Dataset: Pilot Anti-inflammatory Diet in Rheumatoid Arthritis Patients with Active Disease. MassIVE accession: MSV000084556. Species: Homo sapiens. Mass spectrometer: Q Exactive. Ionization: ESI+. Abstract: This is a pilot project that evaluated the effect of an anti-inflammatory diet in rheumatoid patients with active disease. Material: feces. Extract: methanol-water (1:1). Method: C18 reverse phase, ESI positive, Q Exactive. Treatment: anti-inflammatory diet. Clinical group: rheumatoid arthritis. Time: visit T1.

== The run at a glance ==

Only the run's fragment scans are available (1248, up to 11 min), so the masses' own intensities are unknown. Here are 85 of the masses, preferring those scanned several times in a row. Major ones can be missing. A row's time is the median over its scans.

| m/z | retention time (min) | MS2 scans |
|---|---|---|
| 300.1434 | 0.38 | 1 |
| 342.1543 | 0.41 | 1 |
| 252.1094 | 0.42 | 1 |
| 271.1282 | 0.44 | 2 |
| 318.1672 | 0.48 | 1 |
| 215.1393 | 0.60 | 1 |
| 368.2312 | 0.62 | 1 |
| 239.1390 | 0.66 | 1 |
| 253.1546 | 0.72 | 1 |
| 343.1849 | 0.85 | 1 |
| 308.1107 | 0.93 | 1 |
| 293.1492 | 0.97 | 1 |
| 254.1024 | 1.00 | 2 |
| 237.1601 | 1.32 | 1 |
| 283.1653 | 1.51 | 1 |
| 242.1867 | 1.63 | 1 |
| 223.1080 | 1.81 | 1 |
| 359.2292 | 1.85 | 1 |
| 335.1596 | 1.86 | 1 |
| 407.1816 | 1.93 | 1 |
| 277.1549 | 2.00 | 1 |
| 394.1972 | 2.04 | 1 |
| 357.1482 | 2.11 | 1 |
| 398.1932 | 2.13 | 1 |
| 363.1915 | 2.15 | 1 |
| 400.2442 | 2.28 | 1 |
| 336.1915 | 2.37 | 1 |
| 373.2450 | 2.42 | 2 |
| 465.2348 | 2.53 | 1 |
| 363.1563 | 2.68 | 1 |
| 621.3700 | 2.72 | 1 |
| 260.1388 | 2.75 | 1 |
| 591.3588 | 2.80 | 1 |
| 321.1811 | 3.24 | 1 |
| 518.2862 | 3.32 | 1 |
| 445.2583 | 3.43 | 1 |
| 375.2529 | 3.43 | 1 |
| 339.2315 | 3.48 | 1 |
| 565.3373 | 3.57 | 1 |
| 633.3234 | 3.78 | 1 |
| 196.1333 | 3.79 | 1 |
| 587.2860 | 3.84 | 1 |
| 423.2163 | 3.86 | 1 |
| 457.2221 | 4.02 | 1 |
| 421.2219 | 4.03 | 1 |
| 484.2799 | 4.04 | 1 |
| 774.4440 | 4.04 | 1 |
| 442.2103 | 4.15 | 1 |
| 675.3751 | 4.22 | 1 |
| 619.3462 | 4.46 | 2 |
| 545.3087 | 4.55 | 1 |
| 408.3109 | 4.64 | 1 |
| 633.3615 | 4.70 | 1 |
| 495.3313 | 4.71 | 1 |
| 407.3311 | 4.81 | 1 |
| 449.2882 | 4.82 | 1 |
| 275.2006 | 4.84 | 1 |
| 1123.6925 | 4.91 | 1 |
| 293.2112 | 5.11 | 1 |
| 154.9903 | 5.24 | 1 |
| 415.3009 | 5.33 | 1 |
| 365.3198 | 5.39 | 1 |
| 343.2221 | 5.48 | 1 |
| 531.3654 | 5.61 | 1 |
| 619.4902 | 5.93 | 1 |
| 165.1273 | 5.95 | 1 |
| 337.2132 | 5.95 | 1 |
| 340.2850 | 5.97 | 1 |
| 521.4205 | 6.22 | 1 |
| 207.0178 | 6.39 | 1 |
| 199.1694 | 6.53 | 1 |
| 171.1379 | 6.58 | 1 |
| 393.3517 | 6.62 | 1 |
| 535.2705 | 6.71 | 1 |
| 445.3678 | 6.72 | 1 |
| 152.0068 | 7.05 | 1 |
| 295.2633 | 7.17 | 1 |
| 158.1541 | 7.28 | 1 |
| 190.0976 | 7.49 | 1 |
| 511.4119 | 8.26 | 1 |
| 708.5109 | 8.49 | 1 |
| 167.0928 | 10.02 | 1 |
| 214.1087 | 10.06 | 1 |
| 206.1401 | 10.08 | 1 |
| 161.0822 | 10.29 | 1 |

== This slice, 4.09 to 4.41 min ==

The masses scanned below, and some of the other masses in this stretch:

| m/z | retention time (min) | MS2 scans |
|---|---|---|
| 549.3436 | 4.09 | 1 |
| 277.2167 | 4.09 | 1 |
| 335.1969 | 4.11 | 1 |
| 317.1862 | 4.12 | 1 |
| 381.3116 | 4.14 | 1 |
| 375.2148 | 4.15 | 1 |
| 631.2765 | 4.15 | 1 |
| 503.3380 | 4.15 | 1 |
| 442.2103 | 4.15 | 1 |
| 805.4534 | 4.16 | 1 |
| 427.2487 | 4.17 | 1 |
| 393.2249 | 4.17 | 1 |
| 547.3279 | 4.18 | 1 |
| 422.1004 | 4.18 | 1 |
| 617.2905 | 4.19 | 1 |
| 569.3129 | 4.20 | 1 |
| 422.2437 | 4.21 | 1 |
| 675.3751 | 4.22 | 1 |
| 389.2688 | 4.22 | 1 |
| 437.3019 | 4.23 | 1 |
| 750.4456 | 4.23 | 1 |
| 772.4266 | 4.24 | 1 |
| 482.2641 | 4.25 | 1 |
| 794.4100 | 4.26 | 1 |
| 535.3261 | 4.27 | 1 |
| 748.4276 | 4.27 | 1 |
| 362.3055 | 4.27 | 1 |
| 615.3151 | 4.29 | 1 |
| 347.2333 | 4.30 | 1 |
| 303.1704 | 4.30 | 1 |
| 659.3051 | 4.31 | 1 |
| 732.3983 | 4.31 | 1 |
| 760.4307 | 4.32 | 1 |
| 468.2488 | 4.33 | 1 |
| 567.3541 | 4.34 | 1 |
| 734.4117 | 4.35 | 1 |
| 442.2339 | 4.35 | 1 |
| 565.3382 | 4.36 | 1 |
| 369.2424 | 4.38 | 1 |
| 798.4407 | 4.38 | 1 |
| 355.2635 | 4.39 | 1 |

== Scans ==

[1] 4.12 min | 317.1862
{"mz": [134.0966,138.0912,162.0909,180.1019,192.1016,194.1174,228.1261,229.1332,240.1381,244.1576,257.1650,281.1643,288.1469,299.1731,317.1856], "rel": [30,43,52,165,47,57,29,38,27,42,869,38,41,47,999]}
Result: Likely formula C18H24N2O3 ([M+H]+, ion C18H25N2O3+). Estimated probability 0.90.
Fragment ions: 138.0912 = C8H12NO+; 180.1019 = C10H14NO2+; 192.1016 = C11H14NO2+; 194.1174 = C11H16NO2+; 257.1650 = C16H21N2O+ (loss of C2H4O2); 317.1856 = C18H25N2O3+ precursor

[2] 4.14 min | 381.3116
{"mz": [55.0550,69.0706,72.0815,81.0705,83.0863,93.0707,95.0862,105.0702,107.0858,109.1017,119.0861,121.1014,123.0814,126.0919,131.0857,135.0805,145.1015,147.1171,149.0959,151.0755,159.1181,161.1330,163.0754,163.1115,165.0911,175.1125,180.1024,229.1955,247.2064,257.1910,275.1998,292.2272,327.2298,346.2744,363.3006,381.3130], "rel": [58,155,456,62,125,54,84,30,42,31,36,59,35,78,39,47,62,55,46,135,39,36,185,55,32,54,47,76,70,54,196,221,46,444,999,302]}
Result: Likely formula C22H40N2O3 ([M+H]+, ion C22H41N2O3+). Estimated probability 0.92.
Fragment ions: 55.0550 = C4H7+; 69.0706 = C5H9+; 72.0815 = C4H10N+; 81.0705 = C6H9+; 83.0863 = C6H11+; 93.0707 = C7H9+; 95.0862 = C7H11+; 107.0858 = C8H11+; 121.1014 = C9H13+; 126.0919 = C7H12NO+; 135.0805 = C9H11O+; 145.1015 = C11H13+; 147.1171 = C11H15+; 149.0959 = C10H13O+; 151.0755 = C9H11O2+; 163.0754 = C10H11O2+; 163.1115 = C11H15O+; 175.1125 = C12H15O+; 180.1024 = C10H14NO2+; 247.2064 = C17H27O+; 292.2272 = C18H30NO2+ (loss of C4H11NO); 346.2744 = C22H36NO2+ (loss of H2O + NH3); 363.3006 = C22H39N2O2+ (loss of H2O); 381.3130 = C22H41N2O3+ precursor

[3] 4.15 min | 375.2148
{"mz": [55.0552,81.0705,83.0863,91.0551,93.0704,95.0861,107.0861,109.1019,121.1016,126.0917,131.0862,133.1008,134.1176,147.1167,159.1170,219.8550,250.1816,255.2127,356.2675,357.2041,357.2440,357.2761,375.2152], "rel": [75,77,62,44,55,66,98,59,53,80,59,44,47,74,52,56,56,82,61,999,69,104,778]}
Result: Ion formula C20H32NaO5+; adduct and structure open. Estimated probability 0.96.
Possible structures for C20H32O5 [M+Na]+ (probability): PGI2, CCCCCC(O)C=CC1C(O)CC2OC(=CCCCC(=O)O)CC21, p=0.23; PGD2 (LMFA03010004), CCCCCC(O)C=CC1C(=O)CC(O)C1CC=CCCCC(=O)O, p=0.05; 15-keto Prostaglandin E1, CCCCCC(=O)C=CC1C(O)CC(=O)C1CCCCCCC(=O)O, p=0.04; Prostaglandin E2, CCCCCC(O)C=CC1C(O)CC(=O)C1CC=CCCCC(=O)O, p=0.04; other, p=0.64
Fragment ions: 55.0552 = C4H7+; 81.0705 = C6H9+; 83.0863 = C6H11+; 91.0551 = C7H7+; 93.0704 = C7H9+; 95.0861 = C7H11+; 107.0861 = C8H11+; 109.1019 = C8H13+; 121.1016 = C9H13+; 131.0862 = C10H11+; 133.1008 = C10H13+; 147.1167 = C11H15+; 159.1170 = C12H15+; 357.2041 = C20H30NaO4+ (loss of H2O); 375.2152 = C20H32NaO5+ precursor

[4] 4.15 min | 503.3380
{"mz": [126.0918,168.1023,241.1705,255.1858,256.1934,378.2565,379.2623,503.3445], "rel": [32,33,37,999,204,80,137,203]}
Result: Ranked ion formulas (unconfirmed): C31H43N4O2+, score 0.22. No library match.

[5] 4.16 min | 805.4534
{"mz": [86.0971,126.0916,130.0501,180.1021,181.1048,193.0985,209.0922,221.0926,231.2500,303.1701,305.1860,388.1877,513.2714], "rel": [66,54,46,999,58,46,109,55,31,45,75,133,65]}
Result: Fragments with one fitting formula: 126.0916 C7H12NO+, 86.0971 C5H12N+. Formula: undetermined. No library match.

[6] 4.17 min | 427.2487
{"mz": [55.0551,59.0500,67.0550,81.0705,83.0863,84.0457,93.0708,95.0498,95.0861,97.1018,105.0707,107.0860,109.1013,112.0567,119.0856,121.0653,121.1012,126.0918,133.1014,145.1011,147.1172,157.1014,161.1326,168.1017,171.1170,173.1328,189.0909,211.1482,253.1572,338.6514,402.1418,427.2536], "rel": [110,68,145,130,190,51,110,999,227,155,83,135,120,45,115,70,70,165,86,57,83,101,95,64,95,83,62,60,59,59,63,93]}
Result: Ion formula probably C26H35O5+. Estimated probability 0.57.
Fragment ions: 55.0551 = C4H7+; 59.0500 = C3H7O+; 67.0550 = C5H7+; 81.0705 = C6H9+; 83.0863 = C6H11+; 93.0708 = C7H9+; 95.0498 = C6H7O+; 95.0861 = C7H11+; 97.1018 = C7H13+; 105.0707 = C8H9+; 107.0860 = C8H11+; 109.1013 = C8H13+; 119.0856 = C9H11+; 121.0653 = C8H9O+; 121.1012 = C9H13+; 133.1014 = C10H13+; 145.1011 = C11H13+; 147.1172 = C11H15+; 157.1014 = C12H13+; 161.1326 = C12H17+; 171.1170 = C13H15+; 173.1328 = C13H17+; 189.0909 = C12H13O2+; 211.1482 = C16H19+; 427.2536 = C26H35O5+ precursor

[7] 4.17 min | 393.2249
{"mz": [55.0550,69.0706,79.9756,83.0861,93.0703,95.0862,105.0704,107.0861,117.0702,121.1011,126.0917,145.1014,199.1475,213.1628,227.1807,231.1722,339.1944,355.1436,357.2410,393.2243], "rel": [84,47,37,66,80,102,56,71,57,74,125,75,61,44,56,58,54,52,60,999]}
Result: Ion formula probably C20H34NaO6+. This ion alone may not settle the call. Estimated probability 0.67.
Fragment ions: 55.0550 = C4H7+; 69.0706 = C5H9+; 83.0861 = C6H11+; 93.0703 = C7H9+; 95.0862 = C7H11+; 105.0704 = C8H9+; 107.0861 = C8H11+; 117.0702 = C9H9+; 121.1011 = C9H13+; 145.1014 = C11H13+; 227.1807 = C17H23+; 231.1722 = C14H24NaO+; 393.2243 = C20H34NaO6+ precursor

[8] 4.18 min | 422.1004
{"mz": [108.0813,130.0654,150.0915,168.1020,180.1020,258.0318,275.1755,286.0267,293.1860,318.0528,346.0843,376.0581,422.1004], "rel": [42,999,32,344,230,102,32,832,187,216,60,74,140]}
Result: [M+H]+ of C20H20ClNO7, probably O-Des[2-aminoethyl]-O-carboxymethyl dehydroamlodipine, CCOC(=O)c1c(COCC(=O)O)nc(C)c(C(=O)OC)c1-c1ccccc1Cl. Estimated probability 0.87. Class: Benzene and substituted derivatives.
Possible structures for C20H20ClNO7 [M+H]+ (probability): O-Des[2-aminoethyl]-O-carboxymethyl dehydroamlodipine, CCOC(=O)c1c(COCC(=O)O)nc(C)c(C(=O)OC)c1-c1ccccc1Cl, p=0.87; other, p=0.13
Fragment ions: 108.0813 = C7H10N+; 130.0654 = C9H8N+; 168.1020 = C9H14NO2+; 180.1020 = C10H14NO2+; 258.0318 = C14H9ClNO2+; 286.0267 = C15H9ClNO3+; 318.0528 = C16H13ClNO4+; 346.0843 = C18H17ClNO4+ from *Cc1nc(C)c(C(=O)OC)c(-c2ccccc2Cl)c1C(=O)OCC; 422.1004 = C20H21ClNO7+ precursor

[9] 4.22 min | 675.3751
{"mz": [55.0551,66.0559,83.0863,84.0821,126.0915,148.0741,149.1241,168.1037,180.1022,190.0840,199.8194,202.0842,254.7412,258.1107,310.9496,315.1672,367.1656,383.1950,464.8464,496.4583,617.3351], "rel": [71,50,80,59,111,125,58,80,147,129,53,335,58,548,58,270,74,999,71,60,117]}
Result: Fragments with one fitting formula: 126.0915 C7H12NO+, 83.0863 C6H11+. Formula: undetermined. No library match.

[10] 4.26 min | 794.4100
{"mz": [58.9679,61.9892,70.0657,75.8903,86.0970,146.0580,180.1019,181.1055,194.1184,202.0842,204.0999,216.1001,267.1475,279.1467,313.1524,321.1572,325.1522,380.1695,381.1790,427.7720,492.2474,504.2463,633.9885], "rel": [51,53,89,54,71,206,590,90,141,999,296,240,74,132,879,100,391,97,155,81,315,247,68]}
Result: Fragments with one fitting formula: 86.0970 C5H12N+, 70.0657 C4H8N+. Formula: undetermined. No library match.

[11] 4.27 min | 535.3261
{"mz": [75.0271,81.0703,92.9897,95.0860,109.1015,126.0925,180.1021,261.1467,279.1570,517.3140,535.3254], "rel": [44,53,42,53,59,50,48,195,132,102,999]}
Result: Fragments with one fitting formula: 109.1015 C8H13+, 95.0860 C7H11+, 81.0703 C6H9+. Formula: undetermined. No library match.

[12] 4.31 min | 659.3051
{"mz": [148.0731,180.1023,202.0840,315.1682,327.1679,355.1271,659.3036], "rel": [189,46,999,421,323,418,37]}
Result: Ion formula probably C34H44N4NaO8+. Estimated probability 0.57.
Fragment ions: 180.1023 = C10H14NO2+; 202.0840 = C10H13NNaO2+; 659.3036 = C34H44N4NaO8+ precursor

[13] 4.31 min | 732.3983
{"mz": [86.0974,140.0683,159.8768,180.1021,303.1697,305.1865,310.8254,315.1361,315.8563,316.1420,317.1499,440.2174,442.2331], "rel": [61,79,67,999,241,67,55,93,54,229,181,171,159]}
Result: Ranked ion formulas (unconfirmed): C43H55N3NaO6+, score 0.09. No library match.

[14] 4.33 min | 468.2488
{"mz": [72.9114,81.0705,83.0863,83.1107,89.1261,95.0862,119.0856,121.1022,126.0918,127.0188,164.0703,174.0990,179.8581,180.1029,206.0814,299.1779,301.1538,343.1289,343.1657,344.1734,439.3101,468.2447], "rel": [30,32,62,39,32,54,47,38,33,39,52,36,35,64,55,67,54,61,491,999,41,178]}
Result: Fragments with one fitting formula: 95.0862 C7H11+, 83.0863 C6H11+. Formula: undetermined. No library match.

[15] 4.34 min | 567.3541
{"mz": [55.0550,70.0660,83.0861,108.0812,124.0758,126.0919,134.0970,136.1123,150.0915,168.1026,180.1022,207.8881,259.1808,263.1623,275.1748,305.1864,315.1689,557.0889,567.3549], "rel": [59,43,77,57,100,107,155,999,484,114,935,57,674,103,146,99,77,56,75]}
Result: Fragments with one fitting formula: 168.1026 C9H14NO2+, 150.0915 C9H12NO+, 136.1123 C9H14N+, 134.0970 C9H12N+, 126.0919 C7H12NO+, 124.0758 C7H10NO+, 108.0812 C7H10N+, 83.0861 C6H11+. Formula: undetermined. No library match.

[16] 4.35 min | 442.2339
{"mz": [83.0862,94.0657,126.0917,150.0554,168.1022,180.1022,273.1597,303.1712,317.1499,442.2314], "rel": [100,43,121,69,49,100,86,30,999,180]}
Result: Likely formula C24H31N3O5 ([M+H]+, ion C24H32N3O5+). Estimated probability 0.82.
Fragment ions: 83.0862 = C6H11+; 94.0657 = C6H8N+; 126.0917 = C7H12NO+; 150.0554 = C8H8NO2+; 168.1022 = C9H14NO2+; 180.1022 = C10H14NO2+; 273.1597 = C16H21N2O2+; 317.1499 = C17H21N2O4+; 442.2314 = C24H32N3O5+ precursor

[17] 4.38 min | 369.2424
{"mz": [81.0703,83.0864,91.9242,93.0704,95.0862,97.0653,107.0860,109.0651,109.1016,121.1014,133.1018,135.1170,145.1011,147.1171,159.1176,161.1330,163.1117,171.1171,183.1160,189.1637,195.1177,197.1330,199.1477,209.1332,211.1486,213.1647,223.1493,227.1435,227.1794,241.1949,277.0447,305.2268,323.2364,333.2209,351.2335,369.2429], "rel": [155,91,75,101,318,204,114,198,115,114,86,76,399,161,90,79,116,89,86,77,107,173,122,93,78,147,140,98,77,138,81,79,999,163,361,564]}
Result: Ion formula C24H33O3+; adduct and structure open. Estimated probability 1.00. Class: Steroids and steroid derivatives.
Possible structures for C24H34O4 [M+H-H2O]+ (probability): 3,12-Dioxochol-4-en-24-oic Acid, CC(CCC(=O)O)C1CCC2C3CCC4=CC(=O)CCC4(C)C3CC(=O)C12C, p=0.17; other, p=0.83
Fragment ions: 81.0703 = C6H9+; 83.0864 = C6H11+; 93.0704 = C7H9+; 95.0862 = C7H11+; 97.0653 = C6H9O+; 107.0860 = C8H11+; 109.0651 = C7H9O+; 109.1016 = C8H13+; 121.1014 = C9H13+; 133.1018 = C10H13+; 135.1170 = C10H15+; 145.1011 = C11H13+; 147.1171 = C11H15+; 159.1176 = C12H15+; 161.1330 = C12H17+; 163.1117 = C11H15O+; 171.1171 = C13H15+; 189.1637 = C14H21+; 195.1177 = C15H15+; 197.1330 = C15H17+; 209.1332 = C16H17+; 211.1486 = C16H19+; 213.1647 = C16H21+; 223.1493 = C17H19+; 227.1435 = C16H19O+; 227.1794 = C17H23+; 305.2268 = C23H29+ (loss of CH2O2 + H2O); 351.2335 = C24H31O2+ (loss of H2O); 369.2429 = C24H33O3+ precursor

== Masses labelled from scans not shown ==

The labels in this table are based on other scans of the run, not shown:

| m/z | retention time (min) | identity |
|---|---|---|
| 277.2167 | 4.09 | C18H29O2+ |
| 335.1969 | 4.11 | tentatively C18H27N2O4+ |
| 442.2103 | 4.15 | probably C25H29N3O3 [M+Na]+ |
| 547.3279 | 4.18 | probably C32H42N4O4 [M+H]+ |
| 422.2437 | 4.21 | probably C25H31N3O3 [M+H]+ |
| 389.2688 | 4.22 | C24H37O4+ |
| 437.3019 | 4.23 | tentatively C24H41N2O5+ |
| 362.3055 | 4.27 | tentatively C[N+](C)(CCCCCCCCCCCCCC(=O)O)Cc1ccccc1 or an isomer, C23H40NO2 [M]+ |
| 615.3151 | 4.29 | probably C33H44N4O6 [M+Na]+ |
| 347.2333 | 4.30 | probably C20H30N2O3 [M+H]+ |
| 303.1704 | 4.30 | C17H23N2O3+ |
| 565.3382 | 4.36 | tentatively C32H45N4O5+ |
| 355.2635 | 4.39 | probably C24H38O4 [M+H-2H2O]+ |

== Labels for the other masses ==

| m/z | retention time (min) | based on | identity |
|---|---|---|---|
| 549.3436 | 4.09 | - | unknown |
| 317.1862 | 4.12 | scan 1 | probably C18H24N2O3 [M+H]+ |
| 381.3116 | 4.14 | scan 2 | probably C22H40N2O3 [M+H]+ |
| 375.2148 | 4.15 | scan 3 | C20H32NaO5+ |
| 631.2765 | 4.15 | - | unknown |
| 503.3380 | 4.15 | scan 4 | unknown |
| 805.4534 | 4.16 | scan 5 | unknown |
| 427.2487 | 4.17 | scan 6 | tentatively C26H35O5+ |
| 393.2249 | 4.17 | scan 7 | tentatively C20H34NaO6+ |
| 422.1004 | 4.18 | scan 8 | likely O-Des[2-aminoethyl]-O-carboxymethyl dehydroamlodipine, C20H20ClNO7 [M+H]+ |
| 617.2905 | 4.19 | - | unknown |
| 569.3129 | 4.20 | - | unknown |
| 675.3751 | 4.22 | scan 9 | unknown |
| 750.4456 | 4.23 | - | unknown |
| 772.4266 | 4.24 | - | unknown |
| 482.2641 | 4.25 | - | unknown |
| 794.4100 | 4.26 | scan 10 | unknown |
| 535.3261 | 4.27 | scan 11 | unknown |
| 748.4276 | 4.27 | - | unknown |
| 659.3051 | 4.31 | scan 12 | tentatively C34H44N4NaO8+ |
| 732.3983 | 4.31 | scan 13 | unknown |
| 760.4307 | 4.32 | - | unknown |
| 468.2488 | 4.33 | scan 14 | unknown |
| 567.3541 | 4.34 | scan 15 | unknown |
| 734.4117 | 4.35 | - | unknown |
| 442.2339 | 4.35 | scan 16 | probably C24H31N3O5 [M+H]+ |
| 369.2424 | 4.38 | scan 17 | C24H33O3+ |
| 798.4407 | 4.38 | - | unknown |